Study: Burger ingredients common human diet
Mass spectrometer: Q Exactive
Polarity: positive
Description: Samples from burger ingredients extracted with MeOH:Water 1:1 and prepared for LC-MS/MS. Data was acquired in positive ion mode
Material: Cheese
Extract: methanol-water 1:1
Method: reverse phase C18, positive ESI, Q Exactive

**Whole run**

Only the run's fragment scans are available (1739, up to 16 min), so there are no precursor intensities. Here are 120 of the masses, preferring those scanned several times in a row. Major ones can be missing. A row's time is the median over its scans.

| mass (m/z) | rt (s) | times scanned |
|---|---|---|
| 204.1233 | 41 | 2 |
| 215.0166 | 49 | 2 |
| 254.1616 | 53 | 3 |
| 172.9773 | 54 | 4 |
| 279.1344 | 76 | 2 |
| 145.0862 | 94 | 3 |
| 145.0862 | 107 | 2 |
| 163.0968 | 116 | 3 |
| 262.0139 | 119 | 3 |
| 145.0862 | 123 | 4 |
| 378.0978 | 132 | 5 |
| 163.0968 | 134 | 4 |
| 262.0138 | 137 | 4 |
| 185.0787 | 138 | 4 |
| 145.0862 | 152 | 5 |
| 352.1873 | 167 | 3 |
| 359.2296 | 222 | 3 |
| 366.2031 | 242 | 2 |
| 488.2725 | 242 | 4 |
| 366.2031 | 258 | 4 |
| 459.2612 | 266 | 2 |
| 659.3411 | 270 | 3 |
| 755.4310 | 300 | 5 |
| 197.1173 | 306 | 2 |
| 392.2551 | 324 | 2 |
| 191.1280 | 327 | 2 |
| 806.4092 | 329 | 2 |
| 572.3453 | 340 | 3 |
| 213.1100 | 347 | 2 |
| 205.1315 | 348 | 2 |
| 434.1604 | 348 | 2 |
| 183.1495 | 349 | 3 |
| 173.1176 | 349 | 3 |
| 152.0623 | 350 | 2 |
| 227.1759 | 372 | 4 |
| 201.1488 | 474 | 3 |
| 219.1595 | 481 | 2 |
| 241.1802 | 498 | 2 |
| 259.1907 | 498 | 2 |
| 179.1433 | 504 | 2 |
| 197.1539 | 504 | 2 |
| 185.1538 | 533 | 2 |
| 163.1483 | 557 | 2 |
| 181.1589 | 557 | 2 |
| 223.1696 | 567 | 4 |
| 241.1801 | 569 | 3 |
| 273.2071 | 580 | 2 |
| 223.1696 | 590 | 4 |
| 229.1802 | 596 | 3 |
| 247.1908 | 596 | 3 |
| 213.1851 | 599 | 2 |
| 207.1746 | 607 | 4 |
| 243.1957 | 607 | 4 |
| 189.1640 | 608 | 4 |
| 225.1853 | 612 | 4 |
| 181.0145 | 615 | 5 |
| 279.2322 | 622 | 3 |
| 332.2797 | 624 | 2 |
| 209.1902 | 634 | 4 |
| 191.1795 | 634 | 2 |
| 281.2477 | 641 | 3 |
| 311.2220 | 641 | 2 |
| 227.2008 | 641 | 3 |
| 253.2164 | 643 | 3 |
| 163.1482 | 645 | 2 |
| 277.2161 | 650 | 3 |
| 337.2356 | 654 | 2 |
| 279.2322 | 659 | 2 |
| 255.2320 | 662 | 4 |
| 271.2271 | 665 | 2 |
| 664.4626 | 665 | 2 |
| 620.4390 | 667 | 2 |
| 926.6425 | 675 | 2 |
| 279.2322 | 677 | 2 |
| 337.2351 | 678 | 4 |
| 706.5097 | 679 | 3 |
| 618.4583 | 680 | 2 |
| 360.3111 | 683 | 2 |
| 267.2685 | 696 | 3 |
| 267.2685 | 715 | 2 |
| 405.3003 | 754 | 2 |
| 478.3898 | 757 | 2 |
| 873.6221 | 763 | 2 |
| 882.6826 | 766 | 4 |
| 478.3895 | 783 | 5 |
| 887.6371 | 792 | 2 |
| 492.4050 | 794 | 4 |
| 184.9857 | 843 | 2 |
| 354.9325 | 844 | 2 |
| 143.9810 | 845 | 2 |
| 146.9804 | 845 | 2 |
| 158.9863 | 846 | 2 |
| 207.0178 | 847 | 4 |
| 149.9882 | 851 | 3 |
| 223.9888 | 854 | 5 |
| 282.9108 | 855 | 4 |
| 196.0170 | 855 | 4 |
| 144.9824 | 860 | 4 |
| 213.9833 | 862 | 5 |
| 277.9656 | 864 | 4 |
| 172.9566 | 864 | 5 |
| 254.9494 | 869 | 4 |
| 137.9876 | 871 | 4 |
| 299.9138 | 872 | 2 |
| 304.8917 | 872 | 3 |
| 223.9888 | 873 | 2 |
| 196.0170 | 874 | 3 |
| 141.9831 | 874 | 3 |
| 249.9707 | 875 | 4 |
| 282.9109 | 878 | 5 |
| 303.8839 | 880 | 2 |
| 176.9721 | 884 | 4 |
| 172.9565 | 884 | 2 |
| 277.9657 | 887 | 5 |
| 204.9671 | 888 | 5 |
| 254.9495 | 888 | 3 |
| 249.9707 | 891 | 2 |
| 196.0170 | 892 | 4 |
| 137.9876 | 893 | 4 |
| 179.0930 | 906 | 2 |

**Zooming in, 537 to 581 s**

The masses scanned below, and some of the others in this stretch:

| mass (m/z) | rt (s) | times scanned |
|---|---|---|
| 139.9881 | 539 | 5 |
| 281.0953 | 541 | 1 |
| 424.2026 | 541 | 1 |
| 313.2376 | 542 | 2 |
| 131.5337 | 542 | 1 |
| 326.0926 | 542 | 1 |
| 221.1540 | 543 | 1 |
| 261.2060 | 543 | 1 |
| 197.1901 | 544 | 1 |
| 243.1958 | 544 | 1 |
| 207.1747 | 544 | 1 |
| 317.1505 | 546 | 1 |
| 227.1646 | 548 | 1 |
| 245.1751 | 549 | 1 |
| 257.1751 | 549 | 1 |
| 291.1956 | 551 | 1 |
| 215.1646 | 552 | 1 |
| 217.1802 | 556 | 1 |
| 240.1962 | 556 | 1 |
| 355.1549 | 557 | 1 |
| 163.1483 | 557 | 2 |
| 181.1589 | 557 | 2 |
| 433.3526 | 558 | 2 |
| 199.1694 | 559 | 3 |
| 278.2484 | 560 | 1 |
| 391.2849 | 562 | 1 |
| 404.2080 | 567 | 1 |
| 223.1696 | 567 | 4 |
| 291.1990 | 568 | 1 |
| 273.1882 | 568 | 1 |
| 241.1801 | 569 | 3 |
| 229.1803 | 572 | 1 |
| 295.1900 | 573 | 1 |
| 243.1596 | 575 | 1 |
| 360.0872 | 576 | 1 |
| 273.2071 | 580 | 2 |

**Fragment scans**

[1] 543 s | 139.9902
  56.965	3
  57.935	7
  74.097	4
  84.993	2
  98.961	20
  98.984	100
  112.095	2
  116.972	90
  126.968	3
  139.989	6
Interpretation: Reads as inorganic or metal-containing ion.

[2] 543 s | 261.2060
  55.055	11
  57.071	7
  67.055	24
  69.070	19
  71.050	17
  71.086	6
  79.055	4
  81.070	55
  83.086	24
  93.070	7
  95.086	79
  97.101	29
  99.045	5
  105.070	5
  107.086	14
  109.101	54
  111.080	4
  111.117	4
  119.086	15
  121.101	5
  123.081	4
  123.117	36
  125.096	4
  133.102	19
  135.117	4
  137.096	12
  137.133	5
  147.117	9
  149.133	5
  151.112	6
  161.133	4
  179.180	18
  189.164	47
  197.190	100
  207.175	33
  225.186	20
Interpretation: Level 3: related to the [M+H]+ ion of Brassylic acid, O=C(O)CCCCCCCCCCCC(=O)O, with +CH4 (+16.0313 Da). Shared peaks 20, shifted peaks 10. Likely C14H28O4, observed as [M+H]+. Treat the relationship as a lead only.
Assigned peaks:
- 225.186 C14H25O2+ loss of 2 H2O
- 207.175 C14H23O+ loss of 3 H2O
- 197.190 C13H25O+ loss of CH2O2 + H2O
- 189.164 C14H21+
- 179.180 C13H23+
- 149.133 C11H17+
- 147.117 C11H15+
- 137.133 C10H17+
- 135.117 C10H15+
- 125.096 C8H13O+
- 123.117 C9H15+
- 121.101 C9H13+
- 111.117 C8H15+
- 111.080 C7H11O+
- 109.101 C8H13+
- 107.086 C8H11+
- 105.070 C8H9+
- 97.101 C7H13+
- 95.086 C7H11+
- 93.070 C7H9+
- 83.086 C6H11+
- 81.070 C6H9+
- 79.055 C6H7+
- 71.086 C5H11+
- 71.050 C4H7O+
- 69.070 C5H9+
- 67.055 C5H7+
- 57.071 C4H9+
- 55.055 C4H7+

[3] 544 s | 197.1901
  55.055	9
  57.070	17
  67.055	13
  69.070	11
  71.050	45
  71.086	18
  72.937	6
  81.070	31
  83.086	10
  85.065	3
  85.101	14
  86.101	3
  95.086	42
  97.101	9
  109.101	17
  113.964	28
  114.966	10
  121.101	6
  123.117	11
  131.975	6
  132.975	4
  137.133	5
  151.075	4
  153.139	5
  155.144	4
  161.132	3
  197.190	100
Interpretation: The ion is C13H25O+.
Assigned peaks:
- 197.190 C13H25O+ precursor
- 155.144 C10H19O+ loss of C3H6
- 137.133 C10H17+ loss of C3H8O
- 123.117 C9H15+ loss of C4H10O
- 109.101 C8H13+ loss of C5H12O
- 97.101 C7H13+
- 95.086 C7H11+
- 85.101 C6H13+
- 85.065 C5H9O+
- 83.086 C6H11+
- 81.070 C6H9+
- 71.086 C5H11+
- 71.050 C4H7O+
- 69.070 C5H9+
- 67.055 C5H7+
- 57.070 C4H9+
- 55.055 C4H7+

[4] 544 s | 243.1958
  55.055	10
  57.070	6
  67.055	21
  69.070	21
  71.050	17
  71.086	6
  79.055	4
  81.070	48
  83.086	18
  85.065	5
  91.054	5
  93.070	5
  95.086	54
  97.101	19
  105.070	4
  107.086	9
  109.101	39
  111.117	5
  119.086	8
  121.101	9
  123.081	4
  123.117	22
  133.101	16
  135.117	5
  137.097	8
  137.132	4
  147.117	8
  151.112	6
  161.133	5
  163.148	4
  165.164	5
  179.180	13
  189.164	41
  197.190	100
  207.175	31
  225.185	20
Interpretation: Appears at about the same time as scan 2, and together they fit one molecule, C14H28O4, as [M+H]+ there and [M+H-H2O]+ here. So this ion is probably C14H27O3+.
Assigned peaks:
- 225.185 C14H25O2+ loss of H2O
- 207.175 C14H23O+ loss of 2 H2O
- 197.190 C13H25O+ loss of CH2O2
- 189.164 C14H21+ loss of 3 H2O
- 179.180 C13H23+ loss of CH2O2 + H2O
- 161.133 C12H17+
- 147.117 C11H15+
- 137.132 C10H17+
- 123.117 C9H15+
- 123.081 C8H11O+
- 121.101 C9H13+
- 119.086 C9H11+
- 109.101 C8H13+
- 107.086 C8H11+
- 105.070 C8H9+
- 97.101 C7H13+
- 95.086 C7H11+
- 93.070 C7H9+
- 85.065 C5H9O+
- 83.086 C6H11+
- 81.070 C6H9+
- 79.055 C6H7+
- 71.086 C5H11+
- 71.050 C4H7O+
- 69.070 C5H9+
- 67.055 C5H7+
- 57.070 C4H9+
- 55.055 C4H7+

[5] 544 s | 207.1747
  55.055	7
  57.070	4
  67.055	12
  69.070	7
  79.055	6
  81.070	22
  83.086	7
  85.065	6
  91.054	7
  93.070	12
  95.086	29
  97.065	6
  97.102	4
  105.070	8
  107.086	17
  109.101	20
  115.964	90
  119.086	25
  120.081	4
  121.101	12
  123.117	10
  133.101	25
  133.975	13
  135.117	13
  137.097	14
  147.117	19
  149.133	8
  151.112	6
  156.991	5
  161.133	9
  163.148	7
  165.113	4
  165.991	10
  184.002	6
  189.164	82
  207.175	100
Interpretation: The ion is C14H23O+.
Assigned peaks:
- 207.175 C14H23O+ precursor
- 189.164 C14H21+ loss of H2O
- 163.148 C12H19+ loss of C2H4O
- 161.133 C12H17+ loss of C2H6O
- 151.112 C10H15O+ loss of C4H8
- 149.133 C11H17+ loss of C3H6O
- 147.117 C11H15+ loss of C3H8O
- 137.097 C9H13O+ loss of C5H10
- 135.117 C10H15+ loss of C4H8O
- 133.101 C10H13+ loss of C4H10O
- 123.117 C9H15+ loss of C5H8O
- 121.101 C9H13+ loss of C5H10O
- 119.086 C9H11+ loss of C5H12O
- 109.101 C8H13+ loss of C6H10O
- 107.086 C8H11+
- 105.070 C8H9+
- 97.102 C7H13+
- 97.065 C6H9O+
- 95.086 C7H11+
- 93.070 C7H9+
- 91.054 C7H7+
- 85.065 C5H9O+
- 83.086 C6H11+
- 81.070 C6H9+
- 79.055 C6H7+
- 69.070 C5H9+
- 67.055 C5H7+
- 57.070 C4H9+
- 55.055 C4H7+

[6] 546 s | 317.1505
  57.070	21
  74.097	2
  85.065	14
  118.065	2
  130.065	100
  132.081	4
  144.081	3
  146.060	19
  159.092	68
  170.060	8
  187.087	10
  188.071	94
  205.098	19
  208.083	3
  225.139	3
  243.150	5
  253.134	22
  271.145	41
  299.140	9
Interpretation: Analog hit: a known compound | CCC(=O)NC(Cc1c[nH]c2ccccc12)C(=O)O | [M+H]+ | delta +56.0262 | +C3H4O. 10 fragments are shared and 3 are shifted. Likely C17H20N2O4, observed as [M+H]+. Treat the relationship as a lead only.
Assigned peaks:
- 299.140 C17H19N2O3+ loss of H2O
- 271.145 C16H19N2O2+ loss of CH2O2
- 253.134 C16H17N2O+ loss of CH2O2 + H2O
- 205.098 C11H13N2O2+
- 188.071 C11H10NO2+
- 187.087 C11H11N2O+
- 170.060 C11H8NO+
- 159.092 C10H11N2+
- 146.060 C9H8NO+
- 144.081 C10H10N+
- 132.081 C9H10N+
- 130.065 C9H8N+
- 118.065 C8H8N+

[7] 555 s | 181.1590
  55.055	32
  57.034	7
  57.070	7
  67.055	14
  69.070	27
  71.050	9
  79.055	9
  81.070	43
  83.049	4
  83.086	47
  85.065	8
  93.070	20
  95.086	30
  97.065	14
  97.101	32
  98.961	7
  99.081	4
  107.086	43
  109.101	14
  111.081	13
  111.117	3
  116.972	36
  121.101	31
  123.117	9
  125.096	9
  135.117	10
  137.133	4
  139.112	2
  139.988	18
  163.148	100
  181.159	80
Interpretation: The ion is C12H21O+.
Assigned peaks:
- 181.159 C12H21O+ precursor
- 163.148 C12H19+ loss of H2O
- 135.117 C10H15+ loss of C2H6O
- 125.096 C8H13O+ loss of C4H8
- 123.117 C9H15+ loss of C3H6O
- 121.101 C9H13+ loss of C3H8O
- 111.081 C7H11O+ loss of C5H10
- 109.101 C8H13+ loss of C4H8O
- 107.086 C8H11+ loss of C4H10O
- 97.101 C7H13+ loss of C5H8O
- 97.065 C6H9O+ loss of C6H12
- 95.086 C7H11+ loss of C5H10O
- 93.070 C7H9+ loss of C5H12O
- 85.065 C5H9O+ loss of C7H12
- 83.086 C6H11+ loss of C6H10O
- 81.070 C6H9+
- 79.055 C6H7+
- 71.050 C4H7O+
- 69.070 C5H9+
- 67.055 C5H7+
- 57.070 C4H9+
- 57.034 C3H5O+
- 55.055 C4H7+

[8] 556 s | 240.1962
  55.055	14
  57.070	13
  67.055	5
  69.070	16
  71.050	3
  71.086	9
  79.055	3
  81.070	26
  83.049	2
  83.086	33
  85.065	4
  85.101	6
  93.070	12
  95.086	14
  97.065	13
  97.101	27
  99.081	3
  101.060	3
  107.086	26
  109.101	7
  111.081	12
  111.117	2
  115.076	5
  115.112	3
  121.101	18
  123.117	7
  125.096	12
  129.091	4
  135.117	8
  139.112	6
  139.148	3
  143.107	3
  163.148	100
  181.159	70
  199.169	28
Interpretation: Best ion formula, uncertain: C14H26NO2+.
Assigned peaks:
- 199.169 C12H23O2+ loss of C2H3N
- 181.159 C12H21O+ loss of C2H5NO
- 163.148 C12H19+ loss of C2H7NO2
- 139.112 C9H15O+
- 135.117 C10H15+
- 129.091 C7H13O2+
- 125.096 C8H13O+
- 123.117 C9H15+
- 121.101 C9H13+
- 115.076 C6H11O2+
- 111.081 C7H11O+
- 109.101 C8H13+
- 107.086 C8H11+
- 97.101 C7H13+
- 97.065 C6H9O+
- 95.086 C7H11+
- 93.070 C7H9+
- 85.101 C6H13+
- 85.065 C5H9O+
- 83.086 C6H11+
- 81.070 C6H9+
- 71.086 C5H11+
- 69.070 C5H9+
- 67.055 C5H7+
- 57.070 C4H9+
- 55.055 C4H7+

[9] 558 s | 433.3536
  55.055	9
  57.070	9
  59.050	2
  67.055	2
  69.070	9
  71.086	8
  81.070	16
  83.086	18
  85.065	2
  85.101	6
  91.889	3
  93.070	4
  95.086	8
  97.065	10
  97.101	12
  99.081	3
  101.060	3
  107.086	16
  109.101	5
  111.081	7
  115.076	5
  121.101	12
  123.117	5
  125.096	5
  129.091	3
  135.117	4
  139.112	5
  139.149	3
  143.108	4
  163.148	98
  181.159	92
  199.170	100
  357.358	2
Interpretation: The ion is C24H49O6+.
Assigned peaks:
- 199.170 C12H23O2+
- 181.159 C12H21O+
- 163.148 C12H19+
- 139.112 C9H15O+
- 125.096 C8H13O+
- 123.117 C9H15+
- 121.101 C9H13+
- 115.076 C6H11O2+
- 111.081 C7H11O+
- 109.101 C8H13+
- 107.086 C8H11+
- 97.101 C7H13+
- 97.065 C6H9O+
- 95.086 C7H11+
- 93.070 C7H9+
- 85.101 C6H13+
- 83.086 C6H11+
- 81.070 C6H9+
- 71.086 C5H11+
- 69.070 C5H9+
- 57.070 C4H9+
- 55.055 C4H7+

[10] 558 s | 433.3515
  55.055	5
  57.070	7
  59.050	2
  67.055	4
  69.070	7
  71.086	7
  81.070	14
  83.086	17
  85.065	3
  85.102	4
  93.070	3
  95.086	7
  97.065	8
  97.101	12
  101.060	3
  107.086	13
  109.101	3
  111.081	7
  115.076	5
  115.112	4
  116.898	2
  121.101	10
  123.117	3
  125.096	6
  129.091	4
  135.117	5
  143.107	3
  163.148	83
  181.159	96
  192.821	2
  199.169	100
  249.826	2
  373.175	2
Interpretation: The ion is C24H49O6+.
Assigned peaks:
- 199.169 C12H23O2+
- 181.159 C12H21O+
- 163.148 C12H19+
- 135.117 C10H15+
- 125.096 C8H13O+
- 121.101 C9H13+
- 115.076 C6H11O2+
- 111.081 C7H11O+
- 107.086 C8H11+
- 97.101 C7H13+
- 97.065 C6H9O+
- 95.086 C7H11+
- 83.086 C6H11+
- 81.070 C6H9+
- 71.086 C5H11+
- 69.070 C5H9+
- 57.070 C4H9+
- 55.055 C4H7+

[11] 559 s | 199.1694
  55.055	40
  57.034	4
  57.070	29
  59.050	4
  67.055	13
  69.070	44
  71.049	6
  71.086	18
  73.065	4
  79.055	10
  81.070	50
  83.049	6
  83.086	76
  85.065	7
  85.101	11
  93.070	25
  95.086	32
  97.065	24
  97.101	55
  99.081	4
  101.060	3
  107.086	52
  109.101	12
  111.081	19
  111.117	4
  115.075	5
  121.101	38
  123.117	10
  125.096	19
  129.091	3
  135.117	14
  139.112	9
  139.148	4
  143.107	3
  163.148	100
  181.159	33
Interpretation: The ion is C12H23O2+.
Assigned peaks:
- 181.159 C12H21O+ loss of H2O
- 163.148 C12H19+ loss of 2 H2O
- 139.112 C9H15O+ loss of C3H8O
- 135.117 C10H15+
- 125.096 C8H13O+ loss of C4H10O
- 123.117 C9H15+ loss of C3H8O2
- 121.101 C9H13+
- 115.075 C6H11O2+ loss of C6H12
- 111.117 C8H15+ loss of C4H8O2
- 111.081 C7H11O+ loss of C5H12O
- 109.101 C8H13+ loss of C4H10O2
- 107.086 C8H11+
- 99.081 C6H11O+
- 97.101 C7H13+
- 97.065 C6H9O+
- 95.086 C7H11+
- 93.070 C7H9+
- 85.101 C6H13+
- 85.065 C5H9O+
- 83.086 C6H11+
- 83.049 C5H7O+
- 81.070 C6H9+
- 79.055 C6H7+
- 73.065 C4H9O+
- 71.086 C5H11+
- 71.049 C4H7O+
- 69.070 C5H9+
- 67.055 C5H7+
- 57.070 C4H9+
- 57.034 C3H5O+
- 55.055 C4H7+

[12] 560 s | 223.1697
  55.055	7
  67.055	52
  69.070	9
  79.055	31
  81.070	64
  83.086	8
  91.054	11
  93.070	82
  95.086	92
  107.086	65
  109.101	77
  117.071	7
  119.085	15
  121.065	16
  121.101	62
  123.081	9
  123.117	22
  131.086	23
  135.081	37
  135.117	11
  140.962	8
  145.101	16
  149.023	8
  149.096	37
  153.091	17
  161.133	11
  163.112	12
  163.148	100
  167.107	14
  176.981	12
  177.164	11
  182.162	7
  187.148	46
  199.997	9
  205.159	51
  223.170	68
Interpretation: The ion is C14H23O2+.
Assigned peaks:
- 223.170 C14H23O2+ precursor
- 205.159 C14H21O+ loss of H2O
- 187.148 C14H19+ loss of 2 H2O
- 177.164 C13H21+ loss of CH2O2
- 167.107 C10H15O2+ loss of C4H8
- 163.148 C12H19+ loss of C2H4O2
- 163.112 C11H15O+ loss of C3H8O
- 161.133 C12H17+ loss of C2H6O2
- 153.091 C9H13O2+ loss of C5H10
- 149.096 C10H13O+ loss of C4H10O
- 145.101 C11H13+
- 135.117 C10H15+ loss of C4H8O2
- 135.081 C9H11O+ loss of C5H12O
- 123.117 C9H15+
- 123.081 C8H11O+
- 121.101 C9H13+
- 121.065 C8H9O+
- 119.085 C9H11+
- 117.071 C9H9+
- 109.101 C8H13+
- 107.086 C8H11+
- 95.086 C7H11+
- 93.070 C7H9+
- 91.054 C7H7+
- 83.086 C6H11+
- 81.070 C6H9+
- 79.055 C6H7+
- 69.070 C5H9+
- 67.055 C5H7+
- 55.055 C4H7+

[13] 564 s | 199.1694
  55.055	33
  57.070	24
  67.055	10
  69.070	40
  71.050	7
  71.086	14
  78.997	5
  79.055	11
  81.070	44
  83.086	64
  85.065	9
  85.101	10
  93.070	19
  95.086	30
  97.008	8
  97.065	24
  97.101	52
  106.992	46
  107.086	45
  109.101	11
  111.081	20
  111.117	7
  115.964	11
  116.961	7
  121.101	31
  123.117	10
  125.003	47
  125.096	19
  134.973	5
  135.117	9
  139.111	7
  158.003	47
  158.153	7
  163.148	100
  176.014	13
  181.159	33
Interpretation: The ion is C12H23O2+.
Assigned peaks:
- 181.159 C12H21O+ loss of H2O
- 163.148 C12H19+ loss of 2 H2O
- 139.111 C9H15O+ loss of C3H8O
- 135.117 C10H15+
- 125.096 C8H13O+ loss of C4H10O
- 123.117 C9H15+ loss of C3H8O2
- 121.101 C9H13+
- 111.117 C8H15+ loss of C4H8O2
- 111.081 C7H11O+ loss of C5H12O
- 109.101 C8H13+ loss of C4H10O2
- 107.086 C8H11+
- 97.101 C7H13+
- 97.065 C6H9O+
- 95.086 C7H11+
- 93.070 C7H9+
- 85.101 C6H13+
- 85.065 C5H9O+
- 83.086 C6H11+
- 81.070 C6H9+
- 79.055 C6H7+
- 71.086 C5H11+
- 71.050 C4H7O+
- 69.070 C5H9+
- 67.055 C5H7+
- 57.070 C4H9+
- 55.055 C4H7+
Chance of each structure:
- 5-Dodecanolide, CCCCCCCC1CCCC(=O)O1 as [M+H]+ (0.09)
- 3-hydroxylauric acid, CCCCCCCCCC(O)CC(=O)O as [M+H-H2O]+ (0.06)
- 12-Hydroxy lauric acid, O=C(O)CCCCCCCCCCCO as [M+H-H2O]+ (0.04)
- not listed (0.81)

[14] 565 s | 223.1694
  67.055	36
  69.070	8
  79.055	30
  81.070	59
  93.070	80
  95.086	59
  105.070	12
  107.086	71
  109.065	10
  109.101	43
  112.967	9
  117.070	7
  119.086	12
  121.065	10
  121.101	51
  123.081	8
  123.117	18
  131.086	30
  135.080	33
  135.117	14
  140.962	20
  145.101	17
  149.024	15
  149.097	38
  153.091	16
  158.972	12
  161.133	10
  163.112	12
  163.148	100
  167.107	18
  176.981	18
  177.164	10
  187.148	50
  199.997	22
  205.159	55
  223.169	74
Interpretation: The ion is C14H23O2+.
Assigned peaks:
- 223.169 C14H23O2+ precursor
- 205.159 C14H21O+ loss of H2O
- 187.148 C14H19+ loss of 2 H2O
- 177.164 C13H21+ loss of CH2O2
- 167.107 C10H15O2+ loss of C4H8
- 163.148 C12H19+ loss of C2H4O2
- 163.112 C11H15O+ loss of C3H8O
- 161.133 C12H17+ loss of C2H6O2
- 153.091 C9H13O2+ loss of C5H10
- 149.097 C10H13O+ loss of C4H10O
- 145.101 C11H13+
- 135.117 C10H15+ loss of C4H8O2
- 135.080 C9H11O+ loss of C5H12O
- 123.117 C9H15+
- 123.081 C8H11O+
- 121.101 C9H13+
- 121.065 C8H9O+
- 119.086 C9H11+
- 117.070 C9H9+
- 109.101 C8H13+
- 109.065 C7H9O+
- 107.086 C8H11+
- 105.070 C8H9+
- 95.086 C7H11+
- 93.070 C7H9+
- 81.070 C6H9+
- 79.055 C6H7+
- 69.070 C5H9+
- 67.055 C5H7+

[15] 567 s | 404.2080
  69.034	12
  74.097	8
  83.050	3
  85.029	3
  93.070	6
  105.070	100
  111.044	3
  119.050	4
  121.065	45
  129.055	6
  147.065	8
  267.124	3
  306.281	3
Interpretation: Likely formula C22H26O6 ([M+NH4]+, ion C22H30NO6+).
Assigned peaks:
- 147.065 C6H11O4+
- 129.055 C6H9O3+
- 121.065 C8H9O+
- 105.070 C8H9+
- 93.070 C7H9+
- 69.034 C4H5O+
Chance of each structure for C22H26O6 [M+NH4]+:
- Cc1ccc(C2OC3COC(c4ccc(C)cc4)OC3C(C(O)CO)O2)cc1 (0.47)
- Cc1ccc(C2OCC(C(O)C(O)C3COC(c4ccc(C)cc4)O3)O2)cc1 (0.09)
- Cc1ccccc1C1OC2COC(c3ccccc3C)OC2C(C(O)CO)O1 (0.04)
- Cc1ccc(C2OCC(C3OC(c4ccc(C)cc4)OC3C(O)CO)O2)cc1 (0.03)
- not listed (0.37)

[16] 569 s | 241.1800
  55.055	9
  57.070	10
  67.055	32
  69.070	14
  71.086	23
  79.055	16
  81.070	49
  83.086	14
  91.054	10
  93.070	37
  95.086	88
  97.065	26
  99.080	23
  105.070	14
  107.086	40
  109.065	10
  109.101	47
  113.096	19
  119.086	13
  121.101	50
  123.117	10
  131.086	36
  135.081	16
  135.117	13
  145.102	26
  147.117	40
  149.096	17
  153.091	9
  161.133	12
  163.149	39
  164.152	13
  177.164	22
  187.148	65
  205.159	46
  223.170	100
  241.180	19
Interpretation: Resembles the [M+H-H2O]+ spectrum of FA 18:1;O2 (m/z 297.2424); the precursor differs by -C4H8. 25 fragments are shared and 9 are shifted. Ion formula C14H25O3+. The link is tentative.
Assigned peaks:
- 241.180 C14H25O3+ precursor
- 223.170 C14H23O2+ loss of H2O
- 205.159 C14H21O+ loss of 2 H2O
- 187.148 C14H19+ loss of 3 H2O
- 163.149 C12H19+ loss of C2H6O3
- 161.133 C12H17+
- 147.117 C11H15+
- 145.102 C11H13+
- 135.117 C10H15+
- 131.086 C10H11+
- 123.117 C9H15+
- 121.101 C9H13+
- 119.086 C9H11+
- 113.096 C7H13O+
- 109.101 C8H13+
- 109.065 C7H9O+
- 107.086 C8H11+
- 105.070 C8H9+
- 99.080 C6H11O+
- 97.065 C6H9O+
- 95.086 C7H11+
- 93.070 C7H9+
- 91.054 C7H7+
- 83.086 C6H11+
- 81.070 C6H9+
- 79.055 C6H7+
- 71.086 C5H11+
- 69.070 C5H9+
- 67.055 C5H7+
- 57.070 C4H9+
- 55.055 C4H7+

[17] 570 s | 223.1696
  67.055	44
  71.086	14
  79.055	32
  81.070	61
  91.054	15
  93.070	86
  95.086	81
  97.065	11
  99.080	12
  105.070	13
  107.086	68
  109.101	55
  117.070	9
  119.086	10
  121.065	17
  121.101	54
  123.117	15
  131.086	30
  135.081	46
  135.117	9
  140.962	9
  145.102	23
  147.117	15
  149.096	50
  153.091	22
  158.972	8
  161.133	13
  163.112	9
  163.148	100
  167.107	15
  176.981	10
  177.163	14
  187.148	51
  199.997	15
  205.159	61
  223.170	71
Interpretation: The ion is C14H23O2+.
Assigned peaks:
- 223.170 C14H23O2+ precursor
- 205.159 C14H21O+ loss of H2O
- 187.148 C14H19+ loss of 2 H2O
- 177.163 C13H21+ loss of CH2O2
- 167.107 C10H15O2+ loss of C4H8
- 163.148 C12H19+ loss of C2H4O2
- 163.112 C11H15O+ loss of C3H8O
- 161.133 C12H17+ loss of C2H6O2
- 153.091 C9H13O2+ loss of C5H10
- 149.096 C10H13O+ loss of C4H10O
- 147.117 C11H15+ loss of C3H8O2
- 145.102 C11H13+
- 135.117 C10H15+ loss of C4H8O2
- 135.081 C9H11O+ loss of C5H12O
- 123.117 C9H15+
- 121.101 C9H13+
- 121.065 C8H9O+
- 119.086 C9H11+
- 117.070 C9H9+
- 109.101 C8H13+
- 107.086 C8H11+
- 105.070 C8H9+
- 99.080 C6H11O+
- 97.065 C6H9O+
- 95.086 C7H11+
- 93.070 C7H9+
- 91.054 C7H7+
- 81.070 C6H9+
- 79.055 C6H7+
- 71.086 C5H11+
- 67.055 C5H7+

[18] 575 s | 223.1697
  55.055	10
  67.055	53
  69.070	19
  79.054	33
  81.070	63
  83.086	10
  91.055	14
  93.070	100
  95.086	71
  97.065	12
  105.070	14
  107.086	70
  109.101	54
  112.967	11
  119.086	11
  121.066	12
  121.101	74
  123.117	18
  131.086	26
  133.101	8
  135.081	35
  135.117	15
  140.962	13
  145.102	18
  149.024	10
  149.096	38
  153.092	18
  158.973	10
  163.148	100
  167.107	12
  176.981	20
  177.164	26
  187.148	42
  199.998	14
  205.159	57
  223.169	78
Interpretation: The ion is C14H23O2+.
Assigned peaks:
- 223.169 C14H23O2+ precursor
- 205.159 C14H21O+ loss of H2O
- 187.148 C14H19+ loss of 2 H2O
- 177.164 C13H21+ loss of CH2O2
- 167.107 C10H15O2+ loss of C4H8
- 163.148 C12H19+ loss of C2H4O2
- 153.092 C9H13O2+ loss of C5H10
- 149.096 C10H13O+ loss of C4H10O
- 145.102 C11H13+
- 135.117 C10H15+ loss of C4H8O2
- 135.081 C9H11O+ loss of C5H12O
- 133.101 C10H13+ loss of C4H10O2
- 123.117 C9H15+
- 121.101 C9H13+
- 121.066 C8H9O+
- 119.086 C9H11+
- 109.101 C8H13+
- 107.086 C8H11+
- 105.070 C8H9+
- 97.065 C6H9O+
- 95.086 C7H11+
- 93.070 C7H9+
- 91.055 C7H7+
- 83.086 C6H11+
- 81.070 C6H9+
- 79.054 C6H7+
- 69.070 C5H9+
- 67.055 C5H7+
- 55.055 C4H7+

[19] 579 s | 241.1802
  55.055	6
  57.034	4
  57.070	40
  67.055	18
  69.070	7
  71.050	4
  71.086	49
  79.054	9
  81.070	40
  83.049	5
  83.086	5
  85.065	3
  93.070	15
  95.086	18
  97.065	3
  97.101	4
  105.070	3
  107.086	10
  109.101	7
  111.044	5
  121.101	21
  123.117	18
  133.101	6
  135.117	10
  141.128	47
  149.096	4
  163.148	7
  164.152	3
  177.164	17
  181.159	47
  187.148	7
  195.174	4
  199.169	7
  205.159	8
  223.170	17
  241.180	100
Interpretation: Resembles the [M+H-H2O]+ spectrum of 8-hydroxy-8-(3-octyloxiran-2-yl)octanoic acid (CCCCCCCCC1OC1C(O)CCCCCCC(=O)O, m/z 297.2424); the precursor differs by -C4H8. (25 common, 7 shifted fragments) That gives C14H25O3+. The formula is firmer than the structure.
Assigned peaks:
- 241.180 C14H25O3+ precursor
- 223.170 C14H23O2+ loss of H2O
- 205.159 C14H21O+ loss of 2 H2O
- 187.148 C14H19+ loss of 3 H2O
- 177.164 C13H21+ loss of CH2O2 + H2O
- 141.128 C9H17O+
- 135.117 C10H15+
- 123.117 C9H15+
- 121.101 C9H13+
- 109.101 C8H13+
- 107.086 C8H11+
- 105.070 C8H9+
- 97.101 C7H13+
- 97.065 C6H9O+
- 95.086 C7H11+
- 93.070 C7H9+
- 85.065 C5H9O+
- 83.086 C6H11+
- 81.070 C6H9+
- 79.054 C6H7+
- 71.086 C5H11+
- 69.070 C5H9+
- 67.055 C5H7+
- 57.070 C4H9+
- 55.055 C4H7+

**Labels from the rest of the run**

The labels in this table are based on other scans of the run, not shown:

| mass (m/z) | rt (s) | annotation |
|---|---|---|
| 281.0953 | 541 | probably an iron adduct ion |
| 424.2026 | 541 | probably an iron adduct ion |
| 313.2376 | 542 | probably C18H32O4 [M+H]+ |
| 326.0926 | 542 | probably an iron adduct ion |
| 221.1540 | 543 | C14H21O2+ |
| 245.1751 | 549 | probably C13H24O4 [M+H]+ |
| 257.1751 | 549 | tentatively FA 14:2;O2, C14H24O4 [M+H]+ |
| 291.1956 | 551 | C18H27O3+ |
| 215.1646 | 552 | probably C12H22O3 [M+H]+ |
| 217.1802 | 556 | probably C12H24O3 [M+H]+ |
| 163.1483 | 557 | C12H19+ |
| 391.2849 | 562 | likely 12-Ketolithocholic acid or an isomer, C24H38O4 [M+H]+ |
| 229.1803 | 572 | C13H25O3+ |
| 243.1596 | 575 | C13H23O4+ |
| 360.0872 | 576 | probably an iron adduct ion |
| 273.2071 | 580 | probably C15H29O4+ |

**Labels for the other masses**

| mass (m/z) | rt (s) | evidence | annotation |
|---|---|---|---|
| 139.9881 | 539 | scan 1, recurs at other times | probably an inorganic or metal-containing ion (perhaps background, or a peak's tail) |
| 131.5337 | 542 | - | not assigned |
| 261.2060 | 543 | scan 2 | probably C14H28O4 [M+H]+ |
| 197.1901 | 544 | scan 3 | C13H25O+ |
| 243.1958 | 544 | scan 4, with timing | probably [M+H-H2O]+ of the molecule that gives 261.2060 (C14H28O4) |
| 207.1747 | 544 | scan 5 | C14H23O+ |
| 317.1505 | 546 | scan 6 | probably C17H20N2O4 [M+H]+ |
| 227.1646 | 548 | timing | probably [M+H-H2O]+ of the molecule that gives 245.1751 (C13H24O4) |
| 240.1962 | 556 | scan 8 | tentatively C14H26NO2+ |
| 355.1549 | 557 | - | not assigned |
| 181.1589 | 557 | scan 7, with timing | probably [M+H-2H2O]+ of the molecule that gives 217.1802 (C12H24O3) |
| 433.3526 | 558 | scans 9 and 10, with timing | probably [2M+H]+ of the molecule that gives 217.1802 (C12H24O3) |
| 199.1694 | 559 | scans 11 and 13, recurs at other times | C12H23O2+ (perhaps background, or a peak's tail) |
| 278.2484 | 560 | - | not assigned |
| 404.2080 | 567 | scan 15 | probably C22H26O6 [M+NH4]+ |
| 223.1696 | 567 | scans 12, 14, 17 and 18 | C14H23O2+ |
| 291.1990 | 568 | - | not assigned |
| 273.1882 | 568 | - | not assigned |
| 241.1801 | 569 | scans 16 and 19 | C14H25O3+ |
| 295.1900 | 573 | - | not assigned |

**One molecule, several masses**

- At 543 s, 2 masses probably come from one molecule, C14H28O4: 261.2060 [M+H]+ and 243.1958 [M+H-H2O]+.
- At 549 s, 2 masses probably come from one molecule, C13H24O4: 245.1751 [M+H]+ and 227.1646 [M+H-H2O]+.
- At 556 s, 3 masses probably come from one molecule, C12H24O3: 217.1802 [M+H]+, 181.1589 [M+H-2H2O]+ and 433.3526 [2M+H]+.